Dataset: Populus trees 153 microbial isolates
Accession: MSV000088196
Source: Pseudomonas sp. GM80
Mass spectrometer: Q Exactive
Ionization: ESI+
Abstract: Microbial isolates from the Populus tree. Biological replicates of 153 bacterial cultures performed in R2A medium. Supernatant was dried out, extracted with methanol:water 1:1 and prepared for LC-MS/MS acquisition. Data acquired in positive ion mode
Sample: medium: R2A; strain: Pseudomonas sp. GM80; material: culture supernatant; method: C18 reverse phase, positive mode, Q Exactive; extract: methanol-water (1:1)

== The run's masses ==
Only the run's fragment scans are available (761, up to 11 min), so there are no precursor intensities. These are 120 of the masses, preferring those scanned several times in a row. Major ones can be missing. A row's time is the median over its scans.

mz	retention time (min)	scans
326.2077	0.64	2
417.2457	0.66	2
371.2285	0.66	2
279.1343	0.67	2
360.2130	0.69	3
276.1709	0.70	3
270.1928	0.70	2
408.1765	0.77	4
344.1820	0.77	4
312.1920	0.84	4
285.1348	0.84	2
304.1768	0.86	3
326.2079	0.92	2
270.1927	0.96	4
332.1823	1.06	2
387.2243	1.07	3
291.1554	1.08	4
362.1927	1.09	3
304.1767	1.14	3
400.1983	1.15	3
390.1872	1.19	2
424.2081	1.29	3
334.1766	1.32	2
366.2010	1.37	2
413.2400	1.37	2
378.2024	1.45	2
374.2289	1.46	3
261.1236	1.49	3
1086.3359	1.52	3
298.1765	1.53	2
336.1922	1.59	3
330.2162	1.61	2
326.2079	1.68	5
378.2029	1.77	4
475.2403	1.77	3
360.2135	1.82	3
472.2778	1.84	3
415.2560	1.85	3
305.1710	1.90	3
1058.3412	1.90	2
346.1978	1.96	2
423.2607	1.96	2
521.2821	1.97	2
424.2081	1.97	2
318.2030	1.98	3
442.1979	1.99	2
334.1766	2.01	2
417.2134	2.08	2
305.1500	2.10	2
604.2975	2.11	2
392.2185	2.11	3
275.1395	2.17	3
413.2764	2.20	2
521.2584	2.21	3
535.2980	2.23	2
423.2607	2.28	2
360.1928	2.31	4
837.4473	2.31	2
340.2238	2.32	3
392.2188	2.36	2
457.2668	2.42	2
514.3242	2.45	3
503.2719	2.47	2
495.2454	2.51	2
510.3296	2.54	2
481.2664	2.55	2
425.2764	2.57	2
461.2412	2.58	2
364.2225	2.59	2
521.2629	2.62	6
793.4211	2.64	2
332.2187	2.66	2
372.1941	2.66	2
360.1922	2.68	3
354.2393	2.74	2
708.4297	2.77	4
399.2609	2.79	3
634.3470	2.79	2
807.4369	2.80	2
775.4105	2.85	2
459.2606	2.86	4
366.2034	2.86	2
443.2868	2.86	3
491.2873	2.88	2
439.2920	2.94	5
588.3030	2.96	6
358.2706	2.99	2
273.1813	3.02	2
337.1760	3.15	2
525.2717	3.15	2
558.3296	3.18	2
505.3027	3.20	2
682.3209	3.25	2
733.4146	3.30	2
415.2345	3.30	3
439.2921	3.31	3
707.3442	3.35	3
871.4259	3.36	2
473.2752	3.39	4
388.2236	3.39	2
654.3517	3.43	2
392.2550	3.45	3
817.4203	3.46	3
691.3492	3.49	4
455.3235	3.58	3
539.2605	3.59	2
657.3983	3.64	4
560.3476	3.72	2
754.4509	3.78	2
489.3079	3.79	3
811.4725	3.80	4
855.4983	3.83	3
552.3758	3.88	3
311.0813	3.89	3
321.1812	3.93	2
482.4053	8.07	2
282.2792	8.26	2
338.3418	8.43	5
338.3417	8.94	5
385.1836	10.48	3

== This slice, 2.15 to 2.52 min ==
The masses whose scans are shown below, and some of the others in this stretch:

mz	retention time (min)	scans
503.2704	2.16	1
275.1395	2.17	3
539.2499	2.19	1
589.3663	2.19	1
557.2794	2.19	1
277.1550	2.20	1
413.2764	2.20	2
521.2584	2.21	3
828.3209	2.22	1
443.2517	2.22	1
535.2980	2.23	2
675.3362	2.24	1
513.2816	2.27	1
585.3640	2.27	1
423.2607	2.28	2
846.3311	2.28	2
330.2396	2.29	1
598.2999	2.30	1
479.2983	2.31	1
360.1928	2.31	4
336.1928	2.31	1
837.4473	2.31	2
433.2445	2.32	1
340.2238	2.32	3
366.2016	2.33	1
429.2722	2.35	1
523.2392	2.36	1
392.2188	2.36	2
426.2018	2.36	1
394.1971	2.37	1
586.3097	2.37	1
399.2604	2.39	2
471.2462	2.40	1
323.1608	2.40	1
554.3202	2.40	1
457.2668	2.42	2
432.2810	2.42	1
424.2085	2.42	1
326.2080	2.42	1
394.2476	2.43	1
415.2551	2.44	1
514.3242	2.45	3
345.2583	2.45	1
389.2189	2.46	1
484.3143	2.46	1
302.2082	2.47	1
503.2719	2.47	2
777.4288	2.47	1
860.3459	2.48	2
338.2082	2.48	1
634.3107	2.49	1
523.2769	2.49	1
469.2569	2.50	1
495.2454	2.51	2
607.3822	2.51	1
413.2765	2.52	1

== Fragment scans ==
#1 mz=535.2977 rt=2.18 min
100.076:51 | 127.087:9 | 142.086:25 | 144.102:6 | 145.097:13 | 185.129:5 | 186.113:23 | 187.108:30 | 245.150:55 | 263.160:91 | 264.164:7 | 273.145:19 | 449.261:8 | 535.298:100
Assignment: Formula candidates: C23H43N4O10+ 0.46. Fragments with one fitting formula: 145.097 C6H13N2O2+, 144.102 C7H14NO2+, 142.086 C7H12NO2+, 127.087 C6H11N2O+, 100.076 C5H10NO+.

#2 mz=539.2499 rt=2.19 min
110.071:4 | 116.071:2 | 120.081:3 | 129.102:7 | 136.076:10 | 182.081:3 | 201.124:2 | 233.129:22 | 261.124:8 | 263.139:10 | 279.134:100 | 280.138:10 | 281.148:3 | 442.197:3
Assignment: C28H35N4O7+; most likely C28H34N4O7 as [M+H]+. No structure assigned.
Chance of each structure for C28H34N4O7 [M+H]+: O=C(O)C(Cc1ccc(O)cc1)NC(=O)C1CCCN1C(=O)C(Cc1ccc(O)cc1)NC(=O)C1CCCN1 (in silico) 13% | O=C(O)C(Cc1ccccc1)NC(=O)C1CC(O)CN1C(=O)C(Cc1ccc(O)cc1)NC(=O)C1CCCN1 (in silico) 4% | other 83%
Annotated peaks: m/z 279.134 C14H19N2O4+ | m/z 263.139 C14H19N2O3+ | m/z 261.124 C14H17N2O3+ | m/z 233.129 C13H17N2O2+ | m/z 110.071 C5H8N3+

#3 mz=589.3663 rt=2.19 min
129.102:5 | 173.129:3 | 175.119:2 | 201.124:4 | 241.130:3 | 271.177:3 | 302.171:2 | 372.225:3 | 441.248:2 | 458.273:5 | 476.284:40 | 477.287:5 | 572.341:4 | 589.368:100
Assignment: C25H49N8O8+; most likely C25H48N8O8 as [M+H]+. No structure assigned.
Annotated peaks: m/z 589.368 C25H49N8O8+ (precursor) | m/z 572.341 C25H46N7O8+ (loss of NH3) | m/z 476.284 C19H38N7O7+ | m/z 458.273 C19H36N7O6+ | m/z 372.225 C16H30N5O5+ | m/z 302.171 C13H24N3O5+ | m/z 271.177 C12H23N4O3+ | m/z 241.130 C10H17N4O3+ | m/z 201.124 C9H17N2O3+ | m/z 175.119 C6H15N4O2+ | m/z 173.129 C8H17N2O2+

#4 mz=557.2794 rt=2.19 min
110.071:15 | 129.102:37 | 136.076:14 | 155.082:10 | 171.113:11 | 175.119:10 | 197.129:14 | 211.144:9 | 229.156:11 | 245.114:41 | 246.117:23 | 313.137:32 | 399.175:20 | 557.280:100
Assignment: Fragments with one fitting formula: 171.113 C8H15N2O2+, 155.082 C7H11N2O2+, 110.071 C5H8N3+. Possible markers: 110.071 (histidine immonium).

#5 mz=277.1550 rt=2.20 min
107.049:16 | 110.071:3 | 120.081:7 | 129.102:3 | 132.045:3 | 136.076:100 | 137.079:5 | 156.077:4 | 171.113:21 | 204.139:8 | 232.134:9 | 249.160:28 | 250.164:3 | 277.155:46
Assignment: The ion is C15H21N2O3+. Class: Carboxylic acids and derivatives.
Annotated peaks: m/z 277.155 C15H21N2O3+ (precursor) | m/z 249.160 C14H21N2O2+ (loss of CO) | m/z 232.134 C14H18NO2+ (loss of CH3NO) | m/z 204.139 C13H18NO+ (loss of C2H3NO2) | m/z 171.113 C8H15N2O2+ | m/z 107.049 C7H7O+

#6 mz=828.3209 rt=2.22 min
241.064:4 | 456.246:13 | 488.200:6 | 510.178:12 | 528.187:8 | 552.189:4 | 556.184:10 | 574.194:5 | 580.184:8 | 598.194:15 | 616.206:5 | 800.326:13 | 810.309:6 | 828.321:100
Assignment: Losses from the precursor: H2O to 810.309, CO to 800.326.

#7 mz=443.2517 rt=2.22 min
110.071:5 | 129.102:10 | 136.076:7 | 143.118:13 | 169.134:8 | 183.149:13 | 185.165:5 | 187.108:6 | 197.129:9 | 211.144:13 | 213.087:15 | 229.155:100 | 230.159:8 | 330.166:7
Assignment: C20H35N4O7+; most likely C20H34N4O7 as [M+H]+. No structure assigned.
Annotated peaks: m/z 330.166 C14H24N3O6+ | m/z 229.155 C11H21N2O3+ | m/z 213.087 C9H13N2O4+ | m/z 211.144 C11H19N2O2+ | m/z 197.129 C10H17N2O2+ | m/z 187.108 C8H15N2O3+ | m/z 185.165 C10H21N2O+ | m/z 183.149 C10H19N2O+ | m/z 169.134 C9H17N2O+ | m/z 143.118 C7H15N2O+ | m/z 110.071 C5H8N3+

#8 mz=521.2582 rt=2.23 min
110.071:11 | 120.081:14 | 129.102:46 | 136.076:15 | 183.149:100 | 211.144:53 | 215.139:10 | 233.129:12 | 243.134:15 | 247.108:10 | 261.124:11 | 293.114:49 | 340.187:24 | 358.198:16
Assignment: C25H37N4O8+; most likely C25H36N4O8 as [M+H]+. No structure assigned. Class: Polypeptides.
Annotated peaks: m/z 358.198 C16H28N3O6+ | m/z 340.187 C16H26N3O5+ | m/z 293.114 C14H17N2O5+ | m/z 261.124 C14H17N2O3+ | m/z 247.108 C13H15N2O3+ | m/z 243.134 C11H19N2O4+ | m/z 233.129 C13H17N2O2+ | m/z 215.139 C10H19N2O3+ | m/z 211.144 C11H19N2O2+ | m/z 183.149 C10H19N2O+ | m/z 110.071 C5H8N3+

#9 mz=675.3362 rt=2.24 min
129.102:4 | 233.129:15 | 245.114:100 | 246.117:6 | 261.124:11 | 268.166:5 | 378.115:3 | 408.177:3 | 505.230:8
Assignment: C32H47N6O10+; most likely C32H46N6O10 as [M+H]+. No structure assigned.
Annotated peaks: m/z 505.230 C24H33N4O8+ | m/z 268.166 C13H22N3O3+ | m/z 261.124 C14H17N2O3+ | m/z 245.114 C10H17N2O5+ | m/z 233.129 C13H17N2O2+

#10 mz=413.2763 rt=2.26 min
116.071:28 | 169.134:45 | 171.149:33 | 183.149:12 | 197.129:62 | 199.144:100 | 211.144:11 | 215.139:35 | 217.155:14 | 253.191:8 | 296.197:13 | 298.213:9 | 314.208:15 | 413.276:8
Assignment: C20H37N4O5+; most likely C20H36N4O5 as [M+H]+. No structure assigned.
Chance of each structure for C20H36N4O5 [M+H]+: CC(C)C(N)C(=O)NC(C(=O)NC(C(=O)N1CCCC1C(=O)O)C(C)C)C(C)C (in silico) 10% | other 90%
Annotated peaks: m/z 413.276 C20H37N4O5+ (precursor) | m/z 314.208 C15H28N3O4+ (loss of C5H9NO) | m/z 298.213 C15H28N3O3+ | m/z 296.197 C15H26N3O3+ | m/z 253.191 C14H25N2O2+ | m/z 217.155 C10H21N2O3+ | m/z 215.139 C10H19N2O3+ | m/z 211.144 C11H19N2O2+ | m/z 199.144 C10H19N2O2+ | m/z 197.129 C10H17N2O2+ | m/z 183.149 C10H19N2O+ | m/z 171.149 C9H19N2O+ | m/z 169.134 C9H17N2O+ | m/z 116.071 C5H10NO2+

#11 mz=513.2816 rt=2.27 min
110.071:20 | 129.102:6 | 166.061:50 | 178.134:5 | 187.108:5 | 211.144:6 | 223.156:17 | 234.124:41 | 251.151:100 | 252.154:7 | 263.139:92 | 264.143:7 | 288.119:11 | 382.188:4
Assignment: C26H37N6O5+; most likely C26H36N6O5 as [M+H]+. No structure assigned. Class: Polypeptides.
Chance of each structure for C26H36N6O5 [M+H]+: Angiotensin I/II (5-8), CCC(C)C(N)C(=O)NC(Cc1cnc[nH]1)C(=O)N1CCCC1C(=O)NC(Cc1ccccc1)C(=O)O 11% | CC(C)CC(N)C(=O)NC(Cc1cnc[nH]1)C(=O)N1CCCC1C(=O)NC(Cc1ccccc1)C(=O)O (in silico) 3% | other 86%
Annotated peaks: m/z 382.188 C20H24N5O3+ | m/z 263.139 C14H19N2O3+ | m/z 251.151 C12H19N4O2+ | m/z 234.124 C12H16N3O2+ | m/z 223.156 C11H19N4O+ | m/z 211.144 C11H19N2O2+ | m/z 187.108 C8H15N2O3+ | m/z 178.134 C10H16N3+ | m/z 166.061 C7H8N3O2+ | m/z 110.071 C5H8N3+

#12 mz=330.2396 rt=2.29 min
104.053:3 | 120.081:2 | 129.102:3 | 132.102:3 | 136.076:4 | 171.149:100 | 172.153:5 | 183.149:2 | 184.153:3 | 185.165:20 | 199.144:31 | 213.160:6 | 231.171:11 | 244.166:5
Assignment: C16H32N3O4+; most likely C16H31N3O4 as [M+H]+. No structure assigned.
Chance of each structure for C16H31N3O4 [M+H]+: Val-Val-Ile, CCC(C)C(NC(=O)C(NC(=O)C(N)C(C)C)C(C)C)C(=O)O 25% | Val-Val-Leu, CC(C)CC(NC(=O)C(NC(=O)C(N)C(C)C)C(C)C)C(=O)O 16% | other 59%
Annotated peaks: m/z 244.166 C11H22N3O3+ (loss of C5H10O) | m/z 231.171 C11H23N2O3+ (loss of C5H9NO) | m/z 213.160 C11H21N2O2+ | m/z 199.144 C10H19N2O2+ | m/z 185.165 C10H21N2O+ | m/z 171.149 C9H19N2O+

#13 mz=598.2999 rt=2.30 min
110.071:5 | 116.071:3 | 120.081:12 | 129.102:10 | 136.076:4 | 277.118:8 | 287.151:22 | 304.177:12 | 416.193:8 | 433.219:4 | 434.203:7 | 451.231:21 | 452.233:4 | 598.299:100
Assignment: C29H40N7O7+; most likely C29H39N7O7 as [M+H]+. No structure assigned. Class: Polypeptides.
Chance of each structure for C29H39N7O7 [M+H]+: N=C(N)NCCCC(NC(=O)C(N)Cc1ccccc1)C(=O)NC(CCC(=O)O)C(=O)NC(Cc1ccccc1)C(=O)O (in silico) 17% | other 83%
Annotated peaks: m/z 598.299 C29H40N7O7+ (precursor) | m/z 451.231 C20H31N6O6+ | m/z 434.203 C20H28N5O6+ | m/z 433.219 C20H29N6O5+ | m/z 416.193 C20H26N5O5+ | m/z 304.177 C15H22N5O2+ | m/z 287.151 C15H19N4O2+ | m/z 277.118 C14H17N2O4+ | m/z 116.071 C5H10NO2+ | m/z 110.071 C5H8N3+

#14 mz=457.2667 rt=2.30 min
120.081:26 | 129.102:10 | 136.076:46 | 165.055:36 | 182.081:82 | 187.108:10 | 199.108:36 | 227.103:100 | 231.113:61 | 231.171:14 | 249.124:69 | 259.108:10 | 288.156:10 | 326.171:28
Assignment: C21H37N4O7+; most likely C21H36N4O7 as [M+H]+. No structure assigned.
Annotated peaks: m/z 326.171 C15H24N3O5+ | m/z 288.156 C12H22N3O5+ | m/z 249.124 C13H17N2O3+ | m/z 231.171 C11H23N2O3+ | m/z 231.113 C13H15N2O2+ | m/z 227.103 C10H15N2O4+ | m/z 199.108 C9H15N2O3+ | m/z 187.108 C8H15N2O3+ | m/z 182.081 C9H12NO3+ | m/z 165.055 C9H9O3+

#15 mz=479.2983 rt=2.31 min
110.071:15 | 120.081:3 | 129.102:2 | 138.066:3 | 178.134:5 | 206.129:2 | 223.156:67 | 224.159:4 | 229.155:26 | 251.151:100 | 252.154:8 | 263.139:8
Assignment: The ion is C23H39N6O5+. Class: Polypeptides.
Annotated peaks: m/z 263.139 C14H19N2O3+ | m/z 251.151 C12H19N4O2+ | m/z 229.155 C11H21N2O3+ | m/z 223.156 C11H19N4O+ | m/z 178.134 C10H16N3+ | m/z 110.071 C5H8N3+

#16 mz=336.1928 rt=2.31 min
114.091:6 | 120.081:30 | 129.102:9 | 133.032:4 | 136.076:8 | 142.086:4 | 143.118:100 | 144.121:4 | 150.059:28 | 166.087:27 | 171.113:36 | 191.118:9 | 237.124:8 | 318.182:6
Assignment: C17H26N3O4+; most likely C17H25N3O4 as [M+H]+. No structure assigned.
Chance of each structure for C17H25N3O4 [M+H]+: Gly-Leu-Phe, CC(C)CC(NC(=O)CN)C(=O)NC(Cc1ccccc1)C(=O)O 10% | Leu-Gly-Phe, CC(C)CC(N)C(=O)NCC(=O)NC(Cc1ccccc1)C(=O)O 5% | Val-Ala-Phe, CC(NC(=O)C(N)C(C)C)C(=O)NC(Cc1ccccc1)C(=O)O 4% | other 81%
Annotated peaks: m/z 318.182 C17H24N3O3+ (loss of H2O) | m/z 237.124 C12H17N2O3+ (loss of C5H9NO) | m/z 191.118 C11H15N2O+ | m/z 171.113 C8H15N2O2+ | m/z 166.087 C9H12NO2+ | m/z 143.118 C7H15N2O+ | m/z 142.086 C7H12NO2+ | m/z 114.091 C6H12NO+

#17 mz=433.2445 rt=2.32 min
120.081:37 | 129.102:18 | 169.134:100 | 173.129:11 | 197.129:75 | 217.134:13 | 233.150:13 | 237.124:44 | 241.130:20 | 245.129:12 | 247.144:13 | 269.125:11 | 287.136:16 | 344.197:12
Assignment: C22H33N4O5+; most likely C22H32N4O5 as [M+H]+. No structure assigned. Class: Polypeptides.
Chance of each structure for C22H32N4O5 [M+H]+: CC(NC(=O)C(Cc1ccccc1)NC(=O)C(NC(=O)C1CCCN1)C(C)C)C(=O)O (in silico) 10% | other 90%
Annotated peaks: m/z 344.197 C19H26N3O3+ (loss of C3H7NO2) | m/z 287.136 C11H19N4O5+ | m/z 269.125 C11H17N4O4+ | m/z 247.144 C14H19N2O2+ | m/z 245.129 C14H17N2O2+ | m/z 241.130 C10H17N4O3+ | m/z 237.124 C12H17N2O3+ | m/z 233.150 C10H21N2O4+ | m/z 217.134 C13H17N2O+ | m/z 197.129 C10H17N2O2+ | m/z 173.129 C8H17N2O2+ | m/z 169.134 C9H17N2O+

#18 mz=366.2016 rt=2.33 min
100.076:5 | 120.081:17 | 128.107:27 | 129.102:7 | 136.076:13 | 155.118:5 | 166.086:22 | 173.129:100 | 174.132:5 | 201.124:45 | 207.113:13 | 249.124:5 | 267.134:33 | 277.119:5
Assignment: C18H28N3O5+; most likely C18H27N3O5 as [M+H]+. No structure assigned.
Chance of each structure for C18H27N3O5 [M+H]+: Val-Thr-Phe, CC(C)C(N)C(=O)NC(C(=O)NC(Cc1ccccc1)C(=O)O)C(C)O 44% | other 56%
Annotated peaks: m/z 277.119 C14H17N2O4+ (loss of C4H11NO) | m/z 267.134 C13H19N2O4+ (loss of C5H9NO) | m/z 249.124 C13H17N2O3+ | m/z 207.113 C11H15N2O2+ | m/z 201.124 C9H17N2O3+ | m/z 173.129 C8H17N2O2+ | m/z 166.086 C9H12NO2+ | m/z 155.118 C8H15N2O+ | m/z 128.107 C7H14NO+ | m/z 100.076 C5H10NO+

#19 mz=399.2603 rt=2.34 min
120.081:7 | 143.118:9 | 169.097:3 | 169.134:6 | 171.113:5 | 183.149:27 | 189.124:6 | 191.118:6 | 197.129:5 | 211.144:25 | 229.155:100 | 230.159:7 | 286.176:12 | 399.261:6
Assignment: C19H35N4O5+; most likely C19H34N4O5 as [M+H]+. No structure assigned.
Annotated peaks: m/z 399.261 C19H35N4O5+ (precursor) | m/z 286.176 C13H24N3O4+ | m/z 229.155 C11H21N2O3+ | m/z 211.144 C11H19N2O2+ | m/z 197.129 C10H17N2O2+ | m/z 191.118 C11H15N2O+ | m/z 189.124 C8H17N2O3+ | m/z 183.149 C10H19N2O+ | m/z 171.113 C8H15N2O2+ | m/z 169.134 C9H17N2O+ | m/z 143.118 C7H15N2O+

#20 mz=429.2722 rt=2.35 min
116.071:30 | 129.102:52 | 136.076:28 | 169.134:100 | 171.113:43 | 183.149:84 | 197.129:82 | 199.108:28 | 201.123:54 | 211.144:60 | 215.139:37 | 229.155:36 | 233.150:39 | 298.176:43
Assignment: The ion is C20H37N4O6+.
Annotated peaks: m/z 298.176 C14H24N3O4+ | m/z 233.150 C10H21N2O4+ | m/z 229.155 C11H21N2O3+ | m/z 215.139 C10H19N2O3+ | m/z 211.144 C11H19N2O2+ | m/z 201.123 C9H17N2O3+ | m/z 199.108 C9H15N2O3+ | m/z 197.129 C10H17N2O2+ | m/z 183.149 C10H19N2O+ | m/z 171.113 C8H15N2O2+ | m/z 169.134 C9H17N2O+ | m/z 116.071 C5H10NO2+

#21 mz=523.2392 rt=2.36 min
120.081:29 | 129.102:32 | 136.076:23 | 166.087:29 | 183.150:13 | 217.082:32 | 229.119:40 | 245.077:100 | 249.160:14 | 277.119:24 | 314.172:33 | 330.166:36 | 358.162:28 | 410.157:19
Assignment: C24H35N4O9+; most likely C24H34N4O9 as [M+H]+. No structure assigned.
Annotated peaks: m/z 410.157 C18H24N3O8+ | m/z 358.162 C15H24N3O7+ | m/z 330.166 C14H24N3O6+ | m/z 314.172 C14H24N3O5+ | m/z 277.119 C14H17N2O4+ | m/z 249.160 C14H21N2O2+ | m/z 245.077 C9H13N2O6+ | m/z 229.119 C10H17N2O4+ | m/z 217.082 C8H13N2O5+ | m/z 183.150 C10H19N2O+ | m/z 166.087 C9H12NO2+

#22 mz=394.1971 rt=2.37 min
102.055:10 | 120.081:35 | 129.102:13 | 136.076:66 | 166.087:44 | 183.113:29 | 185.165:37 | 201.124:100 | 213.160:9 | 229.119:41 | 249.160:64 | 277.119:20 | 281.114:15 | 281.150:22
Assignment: C19H28N3O6+; most likely C19H27N3O6 as [M+H]+. No structure assigned.
Annotated peaks: m/z 281.150 C14H21N2O4+ | m/z 281.114 C13H17N2O5+ | m/z 277.119 C14H17N2O4+ | m/z 249.160 C14H21N2O2+ | m/z 229.119 C10H17N2O4+ | m/z 213.160 C11H21N2O2+ | m/z 201.124 C9H17N2O3+ | m/z 185.165 C10H21N2O+ | m/z 183.113 C9H15N2O2+ | m/z 166.087 C9H12NO2+ | m/z 102.055 C4H8NO2+

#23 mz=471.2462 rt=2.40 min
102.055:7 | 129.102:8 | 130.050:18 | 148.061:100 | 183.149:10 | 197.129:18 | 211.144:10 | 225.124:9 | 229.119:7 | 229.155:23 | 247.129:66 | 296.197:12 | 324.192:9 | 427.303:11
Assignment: C21H35N4O8+; most likely C21H34N4O8 as [M+H]+. No structure assigned.
Annotated peaks: m/z 324.192 C16H26N3O4+ | m/z 296.197 C15H26N3O3+ | m/z 247.129 C10H19N2O5+ | m/z 229.155 C11H21N2O3+ | m/z 229.119 C10H17N2O4+ | m/z 225.124 C11H17N2O3+ | m/z 211.144 C11H19N2O2+ | m/z 197.129 C10H17N2O2+ | m/z 183.149 C10H19N2O+ | m/z 148.061 C5H10NO4+ | m/z 130.050 C5H8NO3+ | m/z 102.055 C4H8NO2+

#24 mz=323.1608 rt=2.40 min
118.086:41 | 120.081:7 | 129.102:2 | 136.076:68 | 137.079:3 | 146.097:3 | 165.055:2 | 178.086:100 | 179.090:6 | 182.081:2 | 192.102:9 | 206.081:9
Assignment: C16H23N2O5+; most likely C16H22N2O5 as [M+H]+. No structure assigned. Class: Carboxylic acids and derivatives.
Annotated peaks: m/z 206.081 C11H12NO3+ | m/z 192.102 C11H14NO2+ | m/z 178.086 C10H12NO2+ | m/z 118.086 C5H12NO2+

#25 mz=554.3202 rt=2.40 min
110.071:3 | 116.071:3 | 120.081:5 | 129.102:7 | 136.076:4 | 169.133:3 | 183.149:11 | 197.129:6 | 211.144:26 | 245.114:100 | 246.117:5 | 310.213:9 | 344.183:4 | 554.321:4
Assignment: C26H44N5O8+; most likely C26H43N5O8 as [M+H]+. No structure assigned.
Chance of each structure for C26H43N5O8 [M+H]+: CC(C)CC(N)C(=O)N1CCCC1C(=O)NC(C(=O)N1CCCC1C(=O)NC(CCC(=O)O)C(=O)O)C(C)C (in silico) 9% | CCC(C)C(N)C(=O)N1CCCC1C(=O)NC(C(=O)N1CCCC1C(=O)NC(CCC(=O)O)C(=O)O)C(C)C (in silico) 3% | other 88%
Annotated peaks: m/z 554.321 C26H44N5O8+ (precursor) | m/z 310.213 C16H28N3O3+ | m/z 245.114 C10H17N2O5+ | m/z 211.144 C11H19N2O2+ | m/z 197.129 C10H17N2O2+ | m/z 183.149 C10H19N2O+

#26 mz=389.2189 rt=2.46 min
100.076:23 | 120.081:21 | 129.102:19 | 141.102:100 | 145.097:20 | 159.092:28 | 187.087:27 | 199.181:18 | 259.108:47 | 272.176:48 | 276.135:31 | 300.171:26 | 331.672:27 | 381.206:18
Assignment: [M+H]+ of C20H28N4O4; a weak lead is CCC(C)C(NC(=O)C(N)Cc1c[nH]c2ccccc12)C(=O)NC(C)C(=O)O or something close to it.
Annotated peaks: m/z 300.171 C17H22N3O2+ (loss of C3H7NO2) | m/z 276.135 C14H18N3O3+ | m/z 272.176 C16H22N3O+ | m/z 259.108 C14H15N2O3+ | m/z 199.181 C11H23N2O+ | m/z 187.087 C11H11N2O+ | m/z 159.092 C10H11N2+ | m/z 145.097 C6H13N2O2+ | m/z 141.102 C7H13N2O+ | m/z 100.076 C5H10NO+

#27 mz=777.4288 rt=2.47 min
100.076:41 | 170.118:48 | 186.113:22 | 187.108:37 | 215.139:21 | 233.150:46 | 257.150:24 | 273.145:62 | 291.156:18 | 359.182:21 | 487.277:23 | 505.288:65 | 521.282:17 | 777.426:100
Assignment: C40H57N8O8+; most likely C20H28N4O4 as [2M+H]+. No structure assigned. Another ion of the same compound would help confirm this.
Annotated peaks: m/z 777.426 C40H57N8O8+ (precursor) | m/z 273.145 C12H21N2O5+ | m/z 257.150 C12H21N2O4+ | m/z 233.150 C10H21N2O4+ | m/z 215.139 C10H19N2O3+ | m/z 187.108 C8H15N2O3+ | m/z 186.113 C9H16NO3+ | m/z 170.118 C9H16NO2+ | m/z 100.076 C5H10NO+

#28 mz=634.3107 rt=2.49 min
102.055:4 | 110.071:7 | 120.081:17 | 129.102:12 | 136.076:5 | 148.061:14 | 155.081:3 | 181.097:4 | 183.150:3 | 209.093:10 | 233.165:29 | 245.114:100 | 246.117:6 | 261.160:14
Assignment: The ion is C30H44N5O10+. Class: Polypeptides.
Annotated peaks: m/z 261.160 C15H21N2O2+ | m/z 245.114 C10H17N2O5+ | m/z 233.165 C14H21N2O+ | m/z 209.093 C10H13N2O3+ | m/z 181.097 C9H13N2O2+ | m/z 148.061 C5H10NO4+ | m/z 110.071 C5H8N3+

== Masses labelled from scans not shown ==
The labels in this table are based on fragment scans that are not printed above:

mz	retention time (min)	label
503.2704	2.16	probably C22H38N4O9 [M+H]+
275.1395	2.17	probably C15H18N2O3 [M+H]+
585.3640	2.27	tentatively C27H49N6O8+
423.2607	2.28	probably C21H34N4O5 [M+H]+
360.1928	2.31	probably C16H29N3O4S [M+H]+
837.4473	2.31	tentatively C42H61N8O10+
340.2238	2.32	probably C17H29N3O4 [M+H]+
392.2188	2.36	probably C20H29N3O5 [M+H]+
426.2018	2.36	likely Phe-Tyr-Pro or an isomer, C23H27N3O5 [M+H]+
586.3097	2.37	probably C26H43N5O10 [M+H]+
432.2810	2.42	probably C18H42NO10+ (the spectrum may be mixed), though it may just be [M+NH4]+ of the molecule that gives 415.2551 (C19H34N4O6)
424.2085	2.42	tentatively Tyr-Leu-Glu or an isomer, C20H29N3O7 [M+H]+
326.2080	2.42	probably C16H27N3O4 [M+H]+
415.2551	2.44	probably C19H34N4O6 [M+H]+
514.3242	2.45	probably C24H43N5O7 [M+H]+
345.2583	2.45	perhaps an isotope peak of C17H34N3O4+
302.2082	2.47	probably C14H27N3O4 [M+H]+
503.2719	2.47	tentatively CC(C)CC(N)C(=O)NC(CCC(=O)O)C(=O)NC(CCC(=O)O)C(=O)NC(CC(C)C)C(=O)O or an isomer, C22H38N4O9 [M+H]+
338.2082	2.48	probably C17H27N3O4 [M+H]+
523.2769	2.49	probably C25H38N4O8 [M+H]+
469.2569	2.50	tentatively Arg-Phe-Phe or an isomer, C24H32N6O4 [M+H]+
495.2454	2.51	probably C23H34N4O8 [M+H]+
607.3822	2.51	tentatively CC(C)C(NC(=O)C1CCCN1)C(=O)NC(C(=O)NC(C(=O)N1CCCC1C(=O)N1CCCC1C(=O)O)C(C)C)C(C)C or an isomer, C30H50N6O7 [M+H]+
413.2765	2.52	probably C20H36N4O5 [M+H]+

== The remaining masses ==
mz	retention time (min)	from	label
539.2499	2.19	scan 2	probably C28H34N4O7 [M+H]+
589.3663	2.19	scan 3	probably C25H48N8O8 [M+H]+
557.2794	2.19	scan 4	no label
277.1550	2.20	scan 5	C15H21N2O3+
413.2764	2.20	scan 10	probably C20H36N4O5 [M+H]+
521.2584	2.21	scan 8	probably C25H36N4O8 [M+H]+
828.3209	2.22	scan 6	no label
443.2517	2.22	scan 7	probably C20H34N4O7 [M+H]+
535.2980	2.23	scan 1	no label
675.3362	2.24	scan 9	probably C32H46N6O10 [M+H]+
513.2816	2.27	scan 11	probably C26H36N6O5 [M+H]+
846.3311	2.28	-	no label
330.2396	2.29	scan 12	probably C16H31N3O4 [M+H]+
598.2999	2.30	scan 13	probably C29H39N7O7 [M+H]+
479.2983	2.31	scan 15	C23H39N6O5+
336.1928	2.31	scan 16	probably C17H25N3O4 [M+H]+
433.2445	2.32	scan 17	probably C22H32N4O5 [M+H]+
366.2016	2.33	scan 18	probably C18H27N3O5 [M+H]+
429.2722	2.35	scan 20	C20H37N4O6+
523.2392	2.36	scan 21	probably C24H34N4O9 [M+H]+
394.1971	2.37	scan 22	probably C19H27N3O6 [M+H]+
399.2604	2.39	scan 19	probably C19H34N4O5 [M+H]+
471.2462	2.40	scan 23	probably C21H34N4O8 [M+H]+
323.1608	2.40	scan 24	probably C16H22N2O5 [M+H]+
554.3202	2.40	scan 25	probably C26H43N5O8 [M+H]+
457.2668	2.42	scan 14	probably C21H36N4O7 [M+H]+
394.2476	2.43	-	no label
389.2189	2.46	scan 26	tentatively CCC(C)C(NC(=O)C(N)Cc1c[nH]c2ccccc12)C(=O)NC(C)C(=O)O or an isomer, C20H28N4O4 [M+H]+
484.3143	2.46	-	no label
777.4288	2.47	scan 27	probably C20H28N4O4 [2M+H]+
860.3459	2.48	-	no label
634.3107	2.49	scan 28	C30H44N5O10+